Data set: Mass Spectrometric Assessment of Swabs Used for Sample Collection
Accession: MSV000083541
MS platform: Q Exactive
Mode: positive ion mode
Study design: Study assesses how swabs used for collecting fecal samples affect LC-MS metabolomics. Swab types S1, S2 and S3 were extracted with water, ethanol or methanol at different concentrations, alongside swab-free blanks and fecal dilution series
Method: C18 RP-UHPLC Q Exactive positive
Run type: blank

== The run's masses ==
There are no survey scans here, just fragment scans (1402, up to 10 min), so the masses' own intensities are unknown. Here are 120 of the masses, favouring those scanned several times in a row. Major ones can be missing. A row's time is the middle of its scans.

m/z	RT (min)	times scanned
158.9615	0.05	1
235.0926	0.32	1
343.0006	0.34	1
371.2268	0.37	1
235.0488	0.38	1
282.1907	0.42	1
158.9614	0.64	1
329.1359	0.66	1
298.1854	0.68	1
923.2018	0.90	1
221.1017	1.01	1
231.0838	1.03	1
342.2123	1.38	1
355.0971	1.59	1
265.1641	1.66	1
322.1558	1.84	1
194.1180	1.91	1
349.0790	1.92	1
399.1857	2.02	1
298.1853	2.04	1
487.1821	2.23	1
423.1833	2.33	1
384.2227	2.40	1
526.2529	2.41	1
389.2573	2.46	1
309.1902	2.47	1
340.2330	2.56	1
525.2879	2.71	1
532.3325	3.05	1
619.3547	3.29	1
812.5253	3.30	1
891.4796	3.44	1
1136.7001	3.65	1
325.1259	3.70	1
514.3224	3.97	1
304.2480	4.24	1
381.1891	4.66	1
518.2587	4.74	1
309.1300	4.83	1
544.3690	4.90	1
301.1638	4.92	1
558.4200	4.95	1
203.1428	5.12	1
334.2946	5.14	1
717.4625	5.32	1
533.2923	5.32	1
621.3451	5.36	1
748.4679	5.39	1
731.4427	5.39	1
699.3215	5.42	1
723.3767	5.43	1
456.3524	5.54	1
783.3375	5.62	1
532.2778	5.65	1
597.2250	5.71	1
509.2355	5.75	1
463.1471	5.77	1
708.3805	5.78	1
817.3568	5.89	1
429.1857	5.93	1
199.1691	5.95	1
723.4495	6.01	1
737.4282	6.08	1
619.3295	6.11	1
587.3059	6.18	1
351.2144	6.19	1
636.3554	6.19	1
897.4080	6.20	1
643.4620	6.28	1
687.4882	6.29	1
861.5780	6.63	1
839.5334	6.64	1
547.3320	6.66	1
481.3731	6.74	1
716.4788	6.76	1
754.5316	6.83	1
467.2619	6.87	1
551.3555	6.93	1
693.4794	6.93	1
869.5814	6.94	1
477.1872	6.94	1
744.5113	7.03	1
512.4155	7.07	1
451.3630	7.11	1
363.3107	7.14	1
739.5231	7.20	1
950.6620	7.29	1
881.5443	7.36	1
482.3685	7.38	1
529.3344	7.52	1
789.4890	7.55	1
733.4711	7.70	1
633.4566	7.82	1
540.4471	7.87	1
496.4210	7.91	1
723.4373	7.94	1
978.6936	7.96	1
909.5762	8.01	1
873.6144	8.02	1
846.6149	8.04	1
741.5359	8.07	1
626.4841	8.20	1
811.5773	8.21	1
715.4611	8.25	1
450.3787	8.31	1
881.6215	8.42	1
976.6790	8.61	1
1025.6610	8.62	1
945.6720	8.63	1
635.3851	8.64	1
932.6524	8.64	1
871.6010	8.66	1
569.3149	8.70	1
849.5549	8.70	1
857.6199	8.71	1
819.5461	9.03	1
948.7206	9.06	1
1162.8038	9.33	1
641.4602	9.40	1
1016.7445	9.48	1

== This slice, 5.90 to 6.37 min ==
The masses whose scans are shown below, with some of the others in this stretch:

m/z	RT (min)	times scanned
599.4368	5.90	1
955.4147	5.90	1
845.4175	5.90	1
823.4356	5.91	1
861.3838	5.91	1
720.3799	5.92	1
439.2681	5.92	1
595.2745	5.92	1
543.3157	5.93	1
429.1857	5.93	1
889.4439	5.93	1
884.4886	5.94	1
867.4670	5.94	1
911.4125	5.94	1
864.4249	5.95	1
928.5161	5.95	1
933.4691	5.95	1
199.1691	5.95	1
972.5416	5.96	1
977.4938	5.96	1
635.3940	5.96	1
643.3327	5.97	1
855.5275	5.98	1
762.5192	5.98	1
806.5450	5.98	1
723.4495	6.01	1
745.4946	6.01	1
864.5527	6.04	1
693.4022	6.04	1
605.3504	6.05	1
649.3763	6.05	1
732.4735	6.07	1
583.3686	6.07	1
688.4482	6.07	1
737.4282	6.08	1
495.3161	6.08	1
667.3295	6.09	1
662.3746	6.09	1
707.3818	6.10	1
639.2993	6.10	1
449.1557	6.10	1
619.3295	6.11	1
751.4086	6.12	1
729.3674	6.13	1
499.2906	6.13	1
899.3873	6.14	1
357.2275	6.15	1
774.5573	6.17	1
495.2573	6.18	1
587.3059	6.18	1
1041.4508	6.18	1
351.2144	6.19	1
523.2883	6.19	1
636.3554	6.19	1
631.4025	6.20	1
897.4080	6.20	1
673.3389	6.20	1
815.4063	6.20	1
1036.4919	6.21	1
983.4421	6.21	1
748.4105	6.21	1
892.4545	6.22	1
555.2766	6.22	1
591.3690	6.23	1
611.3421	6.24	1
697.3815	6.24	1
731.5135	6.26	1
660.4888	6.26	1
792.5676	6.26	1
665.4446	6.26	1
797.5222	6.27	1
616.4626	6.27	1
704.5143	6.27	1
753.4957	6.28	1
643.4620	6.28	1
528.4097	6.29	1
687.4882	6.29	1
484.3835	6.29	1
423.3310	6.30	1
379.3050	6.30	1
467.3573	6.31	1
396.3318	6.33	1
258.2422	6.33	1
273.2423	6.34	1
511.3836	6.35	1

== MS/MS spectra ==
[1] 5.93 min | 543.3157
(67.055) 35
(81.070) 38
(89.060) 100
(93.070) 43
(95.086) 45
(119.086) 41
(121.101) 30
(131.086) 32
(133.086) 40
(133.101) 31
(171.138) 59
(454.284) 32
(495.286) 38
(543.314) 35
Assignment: Candidate ion formulas, none certain: C28H47O10+, score 0.77. Assuming C28H47O10+: fragments: 171.138 C10H19O2+, 131.086 C10H11+, 121.101 C9H13+, 119.086 C9H11+, 95.086 C7H11+, 93.070 C7H9+, 89.060 C4H9O2+, 81.070 C6H9+, 67.055 C5H7+.

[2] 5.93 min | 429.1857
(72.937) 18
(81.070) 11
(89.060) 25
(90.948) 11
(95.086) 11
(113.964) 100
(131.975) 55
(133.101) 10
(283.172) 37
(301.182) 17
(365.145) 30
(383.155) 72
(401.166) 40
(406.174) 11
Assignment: Low-mass fragments fit 95.086 C7H11+, 89.060 C4H9O2+, 81.070 C6H9+.

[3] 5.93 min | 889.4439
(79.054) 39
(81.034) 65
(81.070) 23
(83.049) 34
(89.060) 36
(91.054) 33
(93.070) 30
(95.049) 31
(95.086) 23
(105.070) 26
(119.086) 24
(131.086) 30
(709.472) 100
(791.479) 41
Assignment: Low-mass fragments fit 131.086 C10H11+, 119.086 C9H11+, 105.070 C8H9+, 95.086 C7H11+, 95.049 C6H7O+, 93.070 C7H9+, 91.054 C7H7+, 89.060 C4H9O2+, 83.049 C5H7O+, 81.070 C6H9+, 81.034 C5H5O+, 79.054 C6H7+.

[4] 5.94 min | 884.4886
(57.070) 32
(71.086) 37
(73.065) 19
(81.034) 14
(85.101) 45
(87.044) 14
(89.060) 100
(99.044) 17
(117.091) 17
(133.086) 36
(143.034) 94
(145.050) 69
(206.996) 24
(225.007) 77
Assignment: Low-mass fragments fit 145.050 C6H9O4+, 143.034 C6H7O4+, 117.091 C6H13O2+, 99.044 C5H7O2+, 89.060 C4H9O2+, 87.044 C4H7O2+, 85.101 C6H13+, 81.034 C5H5O+, 73.065 C4H9O+, 71.086 C5H11+, 57.070 C4H9+.

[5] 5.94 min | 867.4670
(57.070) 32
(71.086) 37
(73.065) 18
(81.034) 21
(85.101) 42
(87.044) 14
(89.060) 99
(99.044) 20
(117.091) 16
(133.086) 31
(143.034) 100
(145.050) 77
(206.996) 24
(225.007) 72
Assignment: Low-mass fragments fit 145.050 C6H9O4+, 143.034 C6H7O4+, 117.091 C6H13O2+, 99.044 C5H7O2+, 89.060 C4H9O2+, 87.044 C4H7O2+, 85.101 C6H13+, 81.034 C5H5O+, 73.065 C4H9O+, 71.086 C5H11+, 57.070 C4H9+.

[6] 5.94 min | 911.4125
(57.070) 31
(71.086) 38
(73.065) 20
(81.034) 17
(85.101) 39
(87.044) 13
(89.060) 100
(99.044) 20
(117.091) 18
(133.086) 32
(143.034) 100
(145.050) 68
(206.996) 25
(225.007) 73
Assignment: Low-mass fragments fit 145.050 C6H9O4+, 143.034 C6H7O4+, 117.091 C6H13O2+, 99.044 C5H7O2+, 89.060 C4H9O2+, 87.044 C4H7O2+, 85.101 C6H13+, 81.034 C5H5O+, 73.065 C4H9O+, 71.086 C5H11+, 57.070 C4H9+.

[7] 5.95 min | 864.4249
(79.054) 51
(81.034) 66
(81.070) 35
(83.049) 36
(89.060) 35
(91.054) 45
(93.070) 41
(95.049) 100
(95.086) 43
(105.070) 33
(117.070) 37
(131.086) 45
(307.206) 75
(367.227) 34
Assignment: Low-mass fragments fit 131.086 C10H11+, 117.070 C9H9+, 105.070 C8H9+, 95.086 C7H11+, 95.049 C6H7O+, 93.070 C7H9+, 91.054 C7H7+, 89.060 C4H9O2+, 83.049 C5H7O+, 81.070 C6H9+, 81.034 C5H5O+, 79.054 C6H7+.

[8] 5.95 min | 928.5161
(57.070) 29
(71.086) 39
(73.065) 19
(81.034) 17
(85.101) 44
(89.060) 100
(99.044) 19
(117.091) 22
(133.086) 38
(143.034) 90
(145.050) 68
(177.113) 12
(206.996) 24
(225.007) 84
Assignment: Low-mass fragments fit 145.050 C6H9O4+, 143.034 C6H7O4+, 117.091 C6H13O2+, 99.044 C5H7O2+, 89.060 C4H9O2+, 85.101 C6H13+, 81.034 C5H5O+, 73.065 C4H9O+, 71.086 C5H11+, 57.070 C4H9+.

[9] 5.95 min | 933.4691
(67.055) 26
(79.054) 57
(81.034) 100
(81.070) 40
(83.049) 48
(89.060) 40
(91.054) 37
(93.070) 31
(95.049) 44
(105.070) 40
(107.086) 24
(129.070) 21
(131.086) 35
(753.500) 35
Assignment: Low-mass fragments fit 131.086 C10H11+, 129.070 C10H9+, 107.086 C8H11+, 105.070 C8H9+, 95.049 C6H7O+, 93.070 C7H9+, 91.054 C7H7+, 89.060 C4H9O2+, 83.049 C5H7O+, 81.070 C6H9+, 81.034 C5H5O+, 79.054 C6H7+, 67.055 C5H7+.

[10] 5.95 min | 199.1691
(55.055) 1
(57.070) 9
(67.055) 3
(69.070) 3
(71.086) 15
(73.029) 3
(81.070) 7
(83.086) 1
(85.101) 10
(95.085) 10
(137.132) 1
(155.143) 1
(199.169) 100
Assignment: The ion is C12H23O2+. Possibly formed in the source.
Fragment ions: 55.055: C4H7+; 57.070: C4H9+; 67.055: C5H7+; 69.070: C5H9+; 71.086: C5H11+; 73.029: C3H5O2+; 81.070: C6H9+; 83.086: C6H11+; 85.101: C6H13+; 95.085: C7H11+; 137.132: C10H17+ (C2H6O2 lost); 155.143: C10H19O+ (C2H4O lost); 199.169: C12H23O2+ (precursor)

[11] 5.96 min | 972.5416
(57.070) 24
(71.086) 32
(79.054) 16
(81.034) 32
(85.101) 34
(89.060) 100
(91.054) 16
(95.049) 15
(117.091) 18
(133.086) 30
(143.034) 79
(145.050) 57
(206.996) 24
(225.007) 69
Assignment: Low-mass fragments fit 145.050 C6H9O4+, 143.034 C6H7O4+, 117.091 C6H13O2+, 95.049 C6H7O+, 91.054 C7H7+, 89.060 C4H9O2+, 85.101 C6H13+, 81.034 C5H5O+, 79.054 C6H7+, 71.086 C5H11+, 57.070 C4H9+.

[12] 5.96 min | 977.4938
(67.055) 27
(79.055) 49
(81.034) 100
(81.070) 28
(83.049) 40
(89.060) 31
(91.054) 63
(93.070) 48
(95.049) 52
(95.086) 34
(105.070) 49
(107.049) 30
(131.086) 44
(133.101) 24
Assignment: Low-mass fragments fit 131.086 C10H11+, 107.049 C7H7O+, 105.070 C8H9+, 95.086 C7H11+, 95.049 C6H7O+, 93.070 C7H9+, 91.054 C7H7+, 89.060 C4H9O2+, 83.049 C5H7O+, 81.070 C6H9+, 81.034 C5H5O+, 79.055 C6H7+, 67.055 C5H7+.

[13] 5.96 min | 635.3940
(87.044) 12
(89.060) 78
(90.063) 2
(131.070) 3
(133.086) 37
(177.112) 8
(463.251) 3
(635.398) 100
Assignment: Low-mass fragments fit 89.060 C4H9O2+, 87.044 C4H7O2+.

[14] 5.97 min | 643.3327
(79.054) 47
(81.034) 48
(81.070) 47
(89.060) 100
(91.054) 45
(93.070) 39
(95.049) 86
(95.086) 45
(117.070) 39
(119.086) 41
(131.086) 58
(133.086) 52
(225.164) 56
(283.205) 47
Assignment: The ion is C32H51O13+.
Fragment ions: 79.054: C6H7+; 81.034: C5H5O+; 81.070: C6H9+; 89.060: C4H9O2+; 91.054: C7H7+; 93.070: C7H9+; 95.049: C6H7O+; 95.086: C7H11+; 117.070: C9H9+; 119.086: C9H11+; 131.086: C10H11+; 225.164: C17H21+; 283.205: C20H27O+

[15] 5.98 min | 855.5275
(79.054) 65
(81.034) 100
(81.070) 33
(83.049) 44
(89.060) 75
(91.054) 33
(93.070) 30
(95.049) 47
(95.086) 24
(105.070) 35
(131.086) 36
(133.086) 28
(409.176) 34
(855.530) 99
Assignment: Tentatively CCCCCCCCCC(=O)OCCOCCOCCOCCOCCOCCOCCOCCOCCOCCOCCOCCOCCOCCOCCO (C40H80O17, [M+Na]+). Class: Fatty Acyls. This ion alone may not settle the call.
Fragment ions: 79.054: C6H7+; 81.034: C5H5O+; 81.070: C6H9+; 83.049: C5H7O+; 89.060: C4H9O2+; 91.054: C7H7+; 93.070: C7H9+; 95.049: C6H7O+; 95.086: C7H11+; 105.070: C8H9+; 131.086: C10H11+; 855.530: C40H80NaO17+ (precursor)

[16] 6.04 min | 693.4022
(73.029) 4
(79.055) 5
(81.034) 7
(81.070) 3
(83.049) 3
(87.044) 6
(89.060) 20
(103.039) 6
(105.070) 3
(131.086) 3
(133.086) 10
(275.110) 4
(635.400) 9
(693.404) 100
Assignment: Tentatively CCCCCCCCCC(=O)OCCOCCOCCOCCOCCOCCOCCOCCOCCOCCOCC(=O)O (C32H62O14, [M+Na]+).
Possible structures for C32H62O14 [M+Na]+ (probability): CCCCCCCCCC(=O)OCCOCCOCCOCCOCCOCCOCCOCCOCCOCCOCC(=O)O (57%); other (43%)
Fragment ions: 73.029: C3H5O2+; 79.055: C6H7+; 81.034: C5H5O+; 81.070: C6H9+; 83.049: C5H7O+; 87.044: C4H7O2+; 89.060: C4H9O2+; 103.039: C4H7O3+; 105.070: C8H9+; 131.086: C10H11+; 275.110: C10H20NaO7+; 693.404: C32H62NaO14+ (precursor)

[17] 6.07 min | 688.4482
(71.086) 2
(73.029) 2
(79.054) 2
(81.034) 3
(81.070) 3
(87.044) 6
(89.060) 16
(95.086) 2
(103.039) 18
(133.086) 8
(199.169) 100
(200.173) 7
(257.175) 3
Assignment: Appears at about the same time as scan 16, and together they fit one molecule, C32H62O14, as [M+Na]+ there and [M+NH4]+ here. That would make the ion C32H66NO14+.
Possible structures for C32H62O14 [M+NH4]+ (probability): CCCCCCCCCC(=O)OCCOCCOCCOCCOCCOCCOCCOCCOCCOCCOCC(=O)O (50%); CCCCCCCCCC(=O)OCCOC(=O)COCCOCCOCCOCCOCCOCCOCCOCCOCCO (in silico) (5%); other (45%)
Fragment ions: 87.044: C4H7O2+; 89.060: C4H9O2+; 103.039: C4H7O3+; 199.169: C12H23O2+

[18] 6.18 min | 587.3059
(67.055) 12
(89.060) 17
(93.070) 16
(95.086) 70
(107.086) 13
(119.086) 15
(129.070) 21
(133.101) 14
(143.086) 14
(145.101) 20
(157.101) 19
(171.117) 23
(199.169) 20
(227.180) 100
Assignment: Ion formula probably C29H47O12+.
Fragment ions: 67.055: C5H7+; 89.060: C4H9O2+; 93.070: C7H9+; 95.086: C7H11+; 107.086: C8H11+; 119.086: C9H11+; 129.070: C10H9+; 143.086: C11H11+; 145.101: C11H13+; 157.101: C12H13+; 171.117: C13H15+; 199.169: C12H23O2+; 227.180: C17H23+

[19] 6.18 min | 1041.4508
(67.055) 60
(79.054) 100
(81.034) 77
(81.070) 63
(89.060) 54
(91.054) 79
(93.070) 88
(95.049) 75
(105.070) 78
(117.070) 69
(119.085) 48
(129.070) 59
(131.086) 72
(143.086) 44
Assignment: Low-mass fragments fit 143.086 C11H11+, 131.086 C10H11+, 129.070 C10H9+, 119.085 C9H11+, 117.070 C9H9+, 105.070 C8H9+, 95.049 C6H7O+, 93.070 C7H9+, 91.054 C7H7+, 89.060 C4H9O2+, 81.070 C6H9+, 81.034 C5H5O+, 79.054 C6H7+, 67.055 C5H7+.

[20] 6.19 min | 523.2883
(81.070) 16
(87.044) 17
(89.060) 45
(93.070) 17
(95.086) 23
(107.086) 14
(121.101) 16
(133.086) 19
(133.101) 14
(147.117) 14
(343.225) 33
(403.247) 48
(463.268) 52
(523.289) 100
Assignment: Ion C26H44NaO9+, likely [M+Na]+ of C26H44O9; structure open.
Fragment ions: 81.070: C6H9+; 87.044: C4H7O2+; 89.060: C4H9O2+; 93.070: C7H9+; 95.086: C7H11+; 107.086: C8H11+; 121.101: C9H13+; 147.117: C11H15+; 343.225: C20H32NaO3+; 403.247: C22H36NaO5+; 523.289: C26H44NaO9+ (precursor)

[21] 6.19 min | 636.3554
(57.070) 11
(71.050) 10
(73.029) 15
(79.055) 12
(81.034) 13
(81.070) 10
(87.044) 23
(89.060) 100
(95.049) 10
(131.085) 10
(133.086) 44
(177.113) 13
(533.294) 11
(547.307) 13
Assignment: Candidate ion formulas, none certain: C37H50NO8+, score 0.09. Low-mass fragments fit 131.085 C10H11+, 95.049 C6H7O+, 89.060 C4H9O2+, 87.044 C4H7O2+, 81.070 C6H9+, 81.034 C5H5O+, 79.055 C6H7+, 73.029 C3H5O2+, 71.050 C4H7O+, 57.070 C4H9+.

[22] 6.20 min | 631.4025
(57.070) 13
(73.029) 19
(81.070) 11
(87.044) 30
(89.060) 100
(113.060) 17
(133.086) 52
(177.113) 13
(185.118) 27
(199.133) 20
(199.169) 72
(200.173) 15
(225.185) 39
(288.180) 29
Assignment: Low-mass fragments fit 113.060 C6H9O2+, 89.060 C4H9O2+, 87.044 C4H7O2+, 81.070 C6H9+, 73.029 C3H5O2+, 57.070 C4H9+.

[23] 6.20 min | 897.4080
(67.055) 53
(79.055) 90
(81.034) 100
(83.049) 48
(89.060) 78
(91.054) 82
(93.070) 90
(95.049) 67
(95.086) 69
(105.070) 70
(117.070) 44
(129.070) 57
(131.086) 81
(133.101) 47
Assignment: Low-mass fragments fit 131.086 C10H11+, 129.070 C10H9+, 117.070 C9H9+, 105.070 C8H9+, 95.086 C7H11+, 95.049 C6H7O+, 93.070 C7H9+, 91.054 C7H7+, 89.060 C4H9O2+, 83.049 C5H7O+, 81.034 C5H5O+, 79.055 C6H7+, 67.055 C5H7+.

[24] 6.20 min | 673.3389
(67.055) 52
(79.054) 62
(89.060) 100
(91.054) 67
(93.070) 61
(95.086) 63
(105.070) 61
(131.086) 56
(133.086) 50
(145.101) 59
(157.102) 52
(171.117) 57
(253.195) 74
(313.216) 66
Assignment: Candidate ion formulas, none certain: C28H53N2O16+, score 0.22. Low-mass fragments fit 171.117 C13H15+, 157.102 C12H13+, 145.101 C11H13+, 131.086 C10H11+, 105.070 C8H9+, 95.086 C7H11+, 93.070 C7H9+, 91.054 C7H7+, 89.060 C4H9O2+, 79.054 C6H7+, 67.055 C5H7+.

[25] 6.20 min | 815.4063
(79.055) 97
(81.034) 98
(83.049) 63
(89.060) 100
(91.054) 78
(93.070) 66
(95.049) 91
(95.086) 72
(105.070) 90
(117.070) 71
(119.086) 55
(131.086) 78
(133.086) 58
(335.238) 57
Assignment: Low-mass fragments fit 131.086 C10H11+, 119.086 C9H11+, 117.070 C9H9+, 105.070 C8H9+, 95.086 C7H11+, 95.049 C6H7O+, 93.070 C7H9+, 91.054 C7H7+, 89.060 C4H9O2+, 83.049 C5H7O+, 81.034 C5H5O+, 79.055 C6H7+.

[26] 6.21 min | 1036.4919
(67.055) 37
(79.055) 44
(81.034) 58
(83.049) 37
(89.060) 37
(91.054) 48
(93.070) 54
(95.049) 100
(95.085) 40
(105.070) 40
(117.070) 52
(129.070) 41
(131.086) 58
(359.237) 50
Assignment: Low-mass fragments fit 131.086 C10H11+, 129.070 C10H9+, 117.070 C9H9+, 105.070 C8H9+, 95.085 C7H11+, 95.049 C6H7O+, 93.070 C7H9+, 91.054 C7H7+, 89.060 C4H9O2+, 83.049 C5H7O+, 81.034 C5H5O+, 79.055 C6H7+, 67.055 C5H7+.

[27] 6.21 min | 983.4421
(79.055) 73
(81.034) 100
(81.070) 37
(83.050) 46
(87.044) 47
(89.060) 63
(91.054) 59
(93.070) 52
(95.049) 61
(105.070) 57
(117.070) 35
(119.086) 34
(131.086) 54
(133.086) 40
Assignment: Low-mass fragments fit 131.086 C10H11+, 119.086 C9H11+, 117.070 C9H9+, 105.070 C8H9+, 95.049 C6H7O+, 93.070 C7H9+, 91.054 C7H7+, 89.060 C4H9O2+, 87.044 C4H7O2+, 83.050 C5H7O+, 81.070 C6H9+, 81.034 C5H5O+, 79.055 C6H7+.

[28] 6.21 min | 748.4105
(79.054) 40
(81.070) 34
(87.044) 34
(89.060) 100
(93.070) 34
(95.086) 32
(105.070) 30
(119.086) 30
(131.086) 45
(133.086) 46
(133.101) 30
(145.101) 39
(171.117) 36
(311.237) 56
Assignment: Ion C36H62NO15+, likely [M+NH4]+ of C36H58O15; structure open. This scan alone may not settle the call.
Fragment ions: 79.054: C6H7+; 81.070: C6H9+; 87.044: C4H7O2+; 89.060: C4H9O2+; 93.070: C7H9+; 95.086: C7H11+; 105.070: C8H9+; 119.086: C9H11+; 131.086: C10H11+; 145.101: C11H13+; 171.117: C13H15+; 311.237: C22H31O+

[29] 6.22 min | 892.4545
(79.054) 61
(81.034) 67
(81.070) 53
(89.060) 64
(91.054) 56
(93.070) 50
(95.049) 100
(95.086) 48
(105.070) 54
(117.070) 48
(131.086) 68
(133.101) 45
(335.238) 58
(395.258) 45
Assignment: Low-mass fragments fit 131.086 C10H11+, 117.070 C9H9+, 105.070 C8H9+, 95.086 C7H11+, 95.049 C6H7O+, 93.070 C7H9+, 91.054 C7H7+, 89.060 C4H9O2+, 81.070 C6H9+, 81.034 C5H5O+, 79.054 C6H7+.

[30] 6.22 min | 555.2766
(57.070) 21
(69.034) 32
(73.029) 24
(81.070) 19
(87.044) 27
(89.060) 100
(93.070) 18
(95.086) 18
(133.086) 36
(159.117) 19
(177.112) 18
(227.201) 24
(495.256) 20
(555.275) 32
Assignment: Ion formula probably C26H44NaO11+. This ion alone may not settle the call.
Fragment ions: 57.070: C4H9+; 69.034: C4H5O+; 73.029: C3H5O2+; 81.070: C6H9+; 87.044: C4H7O2+; 89.060: C4H9O2+; 93.070: C7H9+; 95.086: C7H11+; 159.117: C12H15+; 227.201: C14H27O2+; 495.256: C24H40NaO9+ (C2H4O2 lost); 555.275: C26H44NaO11+ (precursor)

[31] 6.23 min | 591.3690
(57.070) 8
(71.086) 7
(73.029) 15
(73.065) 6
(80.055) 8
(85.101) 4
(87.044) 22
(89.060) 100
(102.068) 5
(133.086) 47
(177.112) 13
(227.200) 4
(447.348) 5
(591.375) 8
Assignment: Low-mass fragments fit 89.060 C4H9O2+, 87.044 C4H7O2+, 73.065 C4H9O+, 73.029 C3H5O2+, 71.086 C5H11+, 57.070 C4H9+.

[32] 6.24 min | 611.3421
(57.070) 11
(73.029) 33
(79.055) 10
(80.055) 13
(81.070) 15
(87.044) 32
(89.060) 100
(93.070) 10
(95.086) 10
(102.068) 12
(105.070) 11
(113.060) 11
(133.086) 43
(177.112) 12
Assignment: Candidate ion formulas, none certain: C32H51O11+, score 0.75. Assuming C32H51O11+: fragment formulas: 113.060 C6H9O2+, 105.070 C8H9+, 95.086 C7H11+, 93.070 C7H9+, 89.060 C4H9O2+, 87.044 C4H7O2+, 81.070 C6H9+, 79.055 C6H7+, 73.029 C3H5O2+, 57.070 C4H9+.

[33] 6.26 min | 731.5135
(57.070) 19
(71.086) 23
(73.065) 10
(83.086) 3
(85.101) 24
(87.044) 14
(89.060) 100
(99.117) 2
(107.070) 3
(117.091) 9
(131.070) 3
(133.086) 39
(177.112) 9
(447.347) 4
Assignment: Ion C36H75O14+, likely [M+H]+ of C36H74O14; structure open. Class: Organooxygen compounds.
Possible structures for C36H74O14 [M+H]+ (probability): CCCCCCCCCCOCCOCCOCCOCCOCCOCCOCCOCCOCCOCCOCCOCCOCCO (48%); other (52%)
Fragment ions: 57.070: C4H9+; 71.086: C5H11+; 73.065: C4H9O+; 85.101: C6H13+; 87.044: C4H7O2+; 89.060: C4H9O2+; 117.091: C6H13O2+

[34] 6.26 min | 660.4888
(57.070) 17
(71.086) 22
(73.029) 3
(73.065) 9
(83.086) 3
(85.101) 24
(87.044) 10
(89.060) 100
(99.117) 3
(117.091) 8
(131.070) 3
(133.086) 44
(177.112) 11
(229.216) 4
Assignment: Tentatively CCCCCCCCCCOCCOCCOCCOCCOCCOCCOCCOCCOCCOCCOCCO or a related isomer (C32H66O12, [M+NH4]+). Class: Organooxygen compounds.
Fragment ions: 57.070: C4H9+; 71.086: C5H11+; 73.065: C4H9O+; 85.101: C6H13+; 87.044: C4H7O2+; 89.060: C4H9O2+; 117.091: C6H13O2+

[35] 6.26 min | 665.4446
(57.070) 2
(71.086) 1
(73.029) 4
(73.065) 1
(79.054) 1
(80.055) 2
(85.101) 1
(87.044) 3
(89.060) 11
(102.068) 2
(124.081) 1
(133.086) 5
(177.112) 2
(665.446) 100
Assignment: Elutes with scan 34, and together they fit one molecule, C32H66O12, as [M+NH4]+ there and [M+Na]+ here. The ion is then C32H66NaO12+.
Fragment ions: 57.070: C4H9+; 71.086: C5H11+; 73.029: C3H5O2+; 73.065: C4H9O+; 79.054: C6H7+; 85.101: C6H13+; 87.044: C4H7O2+; 89.060: C4H9O2+; 665.446: C32H66NaO12+ (precursor)

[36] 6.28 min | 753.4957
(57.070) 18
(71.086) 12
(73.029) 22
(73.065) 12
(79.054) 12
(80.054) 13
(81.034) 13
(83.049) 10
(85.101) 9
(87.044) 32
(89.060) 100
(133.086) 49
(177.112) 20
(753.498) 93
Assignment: Elutes with scan 33, and the two masses fit one molecule, C36H74O14, as [M+H]+ there and [M+Na]+ here. Tentatively CCCCCCCCCCOCCOCCOCCOCCOCCOCCOCCOCCOCCOCCOCCOCCOCCO or a related isomer (C36H74O14, [M+Na]+). Class: Organooxygen compounds. This ion alone may not settle the call.
Fragment ions: 57.070: C4H9+; 71.086: C5H11+; 73.029: C3H5O2+; 73.065: C4H9O+; 79.054: C6H7+; 81.034: C5H5O+; 83.049: C5H7O+; 85.101: C6H13+; 87.044: C4H7O2+; 89.060: C4H9O2+; 753.498: C36H74NaO14+ (precursor)

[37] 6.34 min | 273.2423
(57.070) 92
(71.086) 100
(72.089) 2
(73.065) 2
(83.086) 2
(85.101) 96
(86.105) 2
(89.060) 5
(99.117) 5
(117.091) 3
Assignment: Ion C16H33O3+, likely [M+H]+ of C16H32O3; structure open.
Fragment ions: 57.070: C4H9+; 71.086: C5H11+; 85.101: C6H13+; 99.117: C7H15+

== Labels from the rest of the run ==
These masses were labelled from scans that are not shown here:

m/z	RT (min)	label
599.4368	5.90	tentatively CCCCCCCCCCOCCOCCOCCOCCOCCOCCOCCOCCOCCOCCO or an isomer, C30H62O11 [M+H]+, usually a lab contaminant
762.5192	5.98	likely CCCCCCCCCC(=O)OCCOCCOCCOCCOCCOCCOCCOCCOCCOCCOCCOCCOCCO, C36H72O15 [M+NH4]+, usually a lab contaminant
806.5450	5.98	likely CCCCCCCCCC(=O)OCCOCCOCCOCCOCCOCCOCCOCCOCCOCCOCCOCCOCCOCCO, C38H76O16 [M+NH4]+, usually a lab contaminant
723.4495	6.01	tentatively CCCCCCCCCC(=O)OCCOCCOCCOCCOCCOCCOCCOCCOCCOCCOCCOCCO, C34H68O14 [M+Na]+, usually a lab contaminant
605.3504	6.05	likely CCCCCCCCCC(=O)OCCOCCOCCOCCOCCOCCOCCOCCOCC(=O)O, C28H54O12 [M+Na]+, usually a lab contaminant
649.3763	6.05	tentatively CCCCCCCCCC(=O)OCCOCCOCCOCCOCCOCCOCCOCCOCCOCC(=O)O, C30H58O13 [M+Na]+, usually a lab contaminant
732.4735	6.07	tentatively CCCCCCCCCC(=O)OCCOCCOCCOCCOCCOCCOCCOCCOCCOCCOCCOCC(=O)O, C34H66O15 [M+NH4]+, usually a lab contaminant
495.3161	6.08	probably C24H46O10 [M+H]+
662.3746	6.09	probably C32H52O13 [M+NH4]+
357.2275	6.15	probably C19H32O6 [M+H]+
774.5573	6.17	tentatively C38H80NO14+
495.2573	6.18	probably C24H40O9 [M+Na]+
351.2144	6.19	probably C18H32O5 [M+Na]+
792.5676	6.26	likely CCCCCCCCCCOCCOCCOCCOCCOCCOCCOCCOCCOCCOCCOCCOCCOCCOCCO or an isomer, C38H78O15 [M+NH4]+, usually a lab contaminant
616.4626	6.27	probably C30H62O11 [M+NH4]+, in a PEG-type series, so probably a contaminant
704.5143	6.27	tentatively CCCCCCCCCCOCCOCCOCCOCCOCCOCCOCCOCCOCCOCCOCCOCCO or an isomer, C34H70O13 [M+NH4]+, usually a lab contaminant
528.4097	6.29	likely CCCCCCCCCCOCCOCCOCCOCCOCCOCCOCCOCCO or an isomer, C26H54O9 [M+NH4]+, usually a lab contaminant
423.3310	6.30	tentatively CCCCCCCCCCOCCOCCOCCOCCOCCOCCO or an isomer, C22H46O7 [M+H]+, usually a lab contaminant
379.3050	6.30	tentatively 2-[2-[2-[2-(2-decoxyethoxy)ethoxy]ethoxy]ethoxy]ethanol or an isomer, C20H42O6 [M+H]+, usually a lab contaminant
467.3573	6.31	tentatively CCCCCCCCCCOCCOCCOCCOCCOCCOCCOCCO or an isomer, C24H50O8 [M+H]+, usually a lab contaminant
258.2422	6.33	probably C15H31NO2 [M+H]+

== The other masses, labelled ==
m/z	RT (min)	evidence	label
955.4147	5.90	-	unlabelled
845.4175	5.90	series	probably a PEG-type polymer or detergent, one of a series 44.026 Da apart in neutral mass
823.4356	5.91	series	probably a PEG-type polymer or detergent, one of a series 44.026 Da apart in neutral mass
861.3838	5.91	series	probably a PEG-type polymer or detergent, one of a series 44.026 Da apart in neutral mass
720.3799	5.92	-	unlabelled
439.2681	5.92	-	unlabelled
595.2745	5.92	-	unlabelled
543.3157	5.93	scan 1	unlabelled
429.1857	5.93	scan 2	unlabelled
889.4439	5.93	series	probably a PEG-type polymer or detergent, one of a series 44.026 Da apart in neutral mass
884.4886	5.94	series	probably a PEG-type polymer or detergent, one of a series 44.026 Da apart in neutral mass
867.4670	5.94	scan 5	unlabelled
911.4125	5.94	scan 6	unlabelled
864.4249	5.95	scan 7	unlabelled
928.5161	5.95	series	probably a PEG-type polymer or detergent, one of a series 44.026 Da apart in neutral mass
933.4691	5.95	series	probably a PEG-type polymer or detergent, one of a series 44.026 Da apart in neutral mass
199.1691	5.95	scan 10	C12H23O2+
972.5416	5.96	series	probably a PEG-type polymer or detergent, one of a series 44.026 Da apart in neutral mass
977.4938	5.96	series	probably a PEG-type polymer or detergent, one of a series 44.026 Da apart in neutral mass
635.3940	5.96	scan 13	unlabelled
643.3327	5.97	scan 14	C32H51O13+
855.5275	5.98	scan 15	tentatively CCCCCCCCCC(=O)OCCOCCOCCOCCOCCOCCOCCOCCOCCOCCOCCOCCOCCOCCOCCO, C40H80O17 [M+Na]+, usually a lab contaminant
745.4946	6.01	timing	probably [M+H]+ of the molecule that gives 762.5192 (C36H72O15), usually a lab contaminant
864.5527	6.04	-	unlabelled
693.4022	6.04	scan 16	tentatively CCCCCCCCCC(=O)OCCOCCOCCOCCOCCOCCOCCOCCOCCOCCOCC(=O)O, C32H62O14 [M+Na]+, usually a lab contaminant
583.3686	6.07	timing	probably [M+H]+ of the molecule that gives 605.3504 (C28H54O12), usually a lab contaminant
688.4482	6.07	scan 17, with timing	probably [M+NH4]+ of the molecule that gives 693.4022 (C32H62O14), usually a lab contaminant
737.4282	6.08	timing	probably [M+Na]+ of the molecule that gives 732.4735 (C34H66O15), usually a lab contaminant
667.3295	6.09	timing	probably [M+Na]+ of the molecule that gives 662.3746 (C32H52O13)
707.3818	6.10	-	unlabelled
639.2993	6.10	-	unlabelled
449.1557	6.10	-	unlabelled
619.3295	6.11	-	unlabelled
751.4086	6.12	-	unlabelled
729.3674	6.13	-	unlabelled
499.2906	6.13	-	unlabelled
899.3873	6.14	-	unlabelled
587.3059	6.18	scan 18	tentatively C29H47O12+
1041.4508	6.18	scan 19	unlabelled
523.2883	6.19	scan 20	probably C26H44O9 [M+Na]+
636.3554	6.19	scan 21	unlabelled
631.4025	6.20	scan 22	unlabelled
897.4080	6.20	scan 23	unlabelled
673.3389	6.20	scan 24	unlabelled
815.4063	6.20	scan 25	unlabelled
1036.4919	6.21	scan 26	unlabelled
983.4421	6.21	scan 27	unlabelled
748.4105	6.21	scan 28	probably C36H58O15 [M+NH4]+
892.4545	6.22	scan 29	unlabelled
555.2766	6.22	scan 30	tentatively C26H44NaO11+
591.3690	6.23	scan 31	unlabelled
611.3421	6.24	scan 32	unlabelled
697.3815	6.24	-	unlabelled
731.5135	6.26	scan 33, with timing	probably [M+H]+ of the molecule that gives 753.4957 (C36H74O14), usually a lab contaminant
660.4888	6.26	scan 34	tentatively CCCCCCCCCCOCCOCCOCCOCCOCCOCCOCCOCCOCCOCCOCCO or an isomer, C32H66O12 [M+NH4]+, usually a lab contaminant
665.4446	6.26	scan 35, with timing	probably [M+Na]+ of the molecule that gives 660.4888 (tentatively CCCCCCCCCCOCCOCCOCCOCCOCCOCCOCCOCCOCCOCCOCCO or an isomer), usually a lab contaminant
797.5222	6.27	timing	probably [M+Na]+ of the molecule that gives 792.5676 (C38H78O15), usually a lab contaminant
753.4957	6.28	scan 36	tentatively CCCCCCCCCCOCCOCCOCCOCCOCCOCCOCCOCCOCCOCCOCCOCCOCCO or an isomer, C36H74O14 [M+Na]+, usually a lab contaminant
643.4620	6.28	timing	probably [M+H]+ of the molecule that gives 660.4888 (tentatively CCCCCCCCCCOCCOCCOCCOCCOCCOCCOCCOCCOCCOCCOCCO or an isomer), usually a lab contaminant
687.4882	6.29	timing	probably [M+H]+ of the molecule that gives 704.5143 (C34H70O13), usually a lab contaminant
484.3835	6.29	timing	probably [M+NH4]+ of the molecule that gives 467.3573 (tentatively CCCCCCCCCCOCCOCCOCCOCCOCCOCCOCCO or an isomer), usually a lab contaminant
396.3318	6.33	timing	probably [M+NH4]+ of the molecule that gives 379.3050 (C20H42O6), usually a lab contaminant
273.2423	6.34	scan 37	probably C16H32O3 [M+H]+
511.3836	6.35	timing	probably [M+H]+ of the molecule that gives 528.4097 (likely CCCCCCCCCCOCCOCCOCCOCCOCCOCCOCCOCCO or an isomer), usually a lab contaminant

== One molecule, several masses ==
- At 5.98 min, 2 masses probably come from one molecule, likely CCCCCCCCCC(=O)OCCOCCOCCOCCOCCOCCOCCOCCOCCOCCOCCOCCOCCO (C36H72O15), usually a lab contaminant: 762.5192 [M+NH4]+ and 745.4946 [M+H]+.
- At 6.04 min, 2 masses probably come from one molecule, tentatively CCCCCCCCCC(=O)OCCOCCOCCOCCOCCOCCOCCOCCOCCOCCOCC(=O)O (C32H62O14), usually a lab contaminant: 693.4022 [M+Na]+ and 688.4482 [M+NH4]+.
- At 6.05 min, 2 masses probably come from one molecule, likely CCCCCCCCCC(=O)OCCOCCOCCOCCOCCOCCOCCOCCOCC(=O)O (C28H54O12), usually a lab contaminant: 605.3504 [M+Na]+ and 583.3686 [M+H]+.
- At 6.07 min, 2 masses probably come from one molecule, tentatively CCCCCCCCCC(=O)OCCOCCOCCOCCOCCOCCOCCOCCOCCOCCOCCOCC(=O)O (C34H66O15), usually a lab contaminant: 732.4735 [M+NH4]+ and 737.4282 [M+Na]+.
- At 6.09 min, 2 masses probably come from one molecule, C32H52O13: 662.3746 [M+NH4]+ and 667.3295 [M+Na]+.
- At 6.26 min, 3 masses probably come from one molecule, tentatively CCCCCCCCCCOCCOCCOCCOCCOCCOCCOCCOCCOCCOCCOCCO or an isomer (C32H66O12), usually a lab contaminant: 660.4888 [M+NH4]+, 643.4620 [M+H]+ and 665.4446 [M+Na]+.
- At 6.26 min, 2 masses probably come from one molecule, likely CCCCCCCCCCOCCOCCOCCOCCOCCOCCOCCOCCOCCOCCOCCOCCOCCOCCO or an isomer (C38H78O15), usually a lab contaminant: 792.5676 [M+NH4]+ and 797.5222 [M+Na]+.
- At 6.27 min, 2 masses probably come from one molecule, tentatively CCCCCCCCCCOCCOCCOCCOCCOCCOCCOCCOCCOCCOCCOCCOCCO or an isomer (C34H70O13), usually a lab contaminant: 704.5143 [M+NH4]+ and 687.4882 [M+H]+.
- At 6.28 min, 2 masses probably come from one molecule, tentatively CCCCCCCCCCOCCOCCOCCOCCOCCOCCOCCOCCOCCOCCOCCOCCOCCO or an isomer (C36H74O14), usually a lab contaminant: 753.4957 [M+Na]+ and 731.5135 [M+H]+.
- At 6.29 min, 2 masses probably come from one molecule, likely CCCCCCCCCCOCCOCCOCCOCCOCCOCCOCCOCCO or an isomer (C26H54O9), usually a lab contaminant: 528.4097 [M+NH4]+ and 511.3836 [M+H]+.
- At 6.30 min, 2 masses probably come from one molecule, tentatively 2-[2-[2-[2-(2-decoxyethoxy)ethoxy]ethoxy]ethoxy]ethanol or an isomer (C20H42O6), usually a lab contaminant: 379.3050 [M+H]+ and 396.3318 [M+NH4]+.
- At 6.31 min, 2 masses probably come from one molecule, tentatively CCCCCCCCCCOCCOCCOCCOCCOCCOCCOCCO or an isomer (C24H50O8), usually a lab contaminant: 467.3573 [M+H]+ and 484.3835 [M+NH4]+.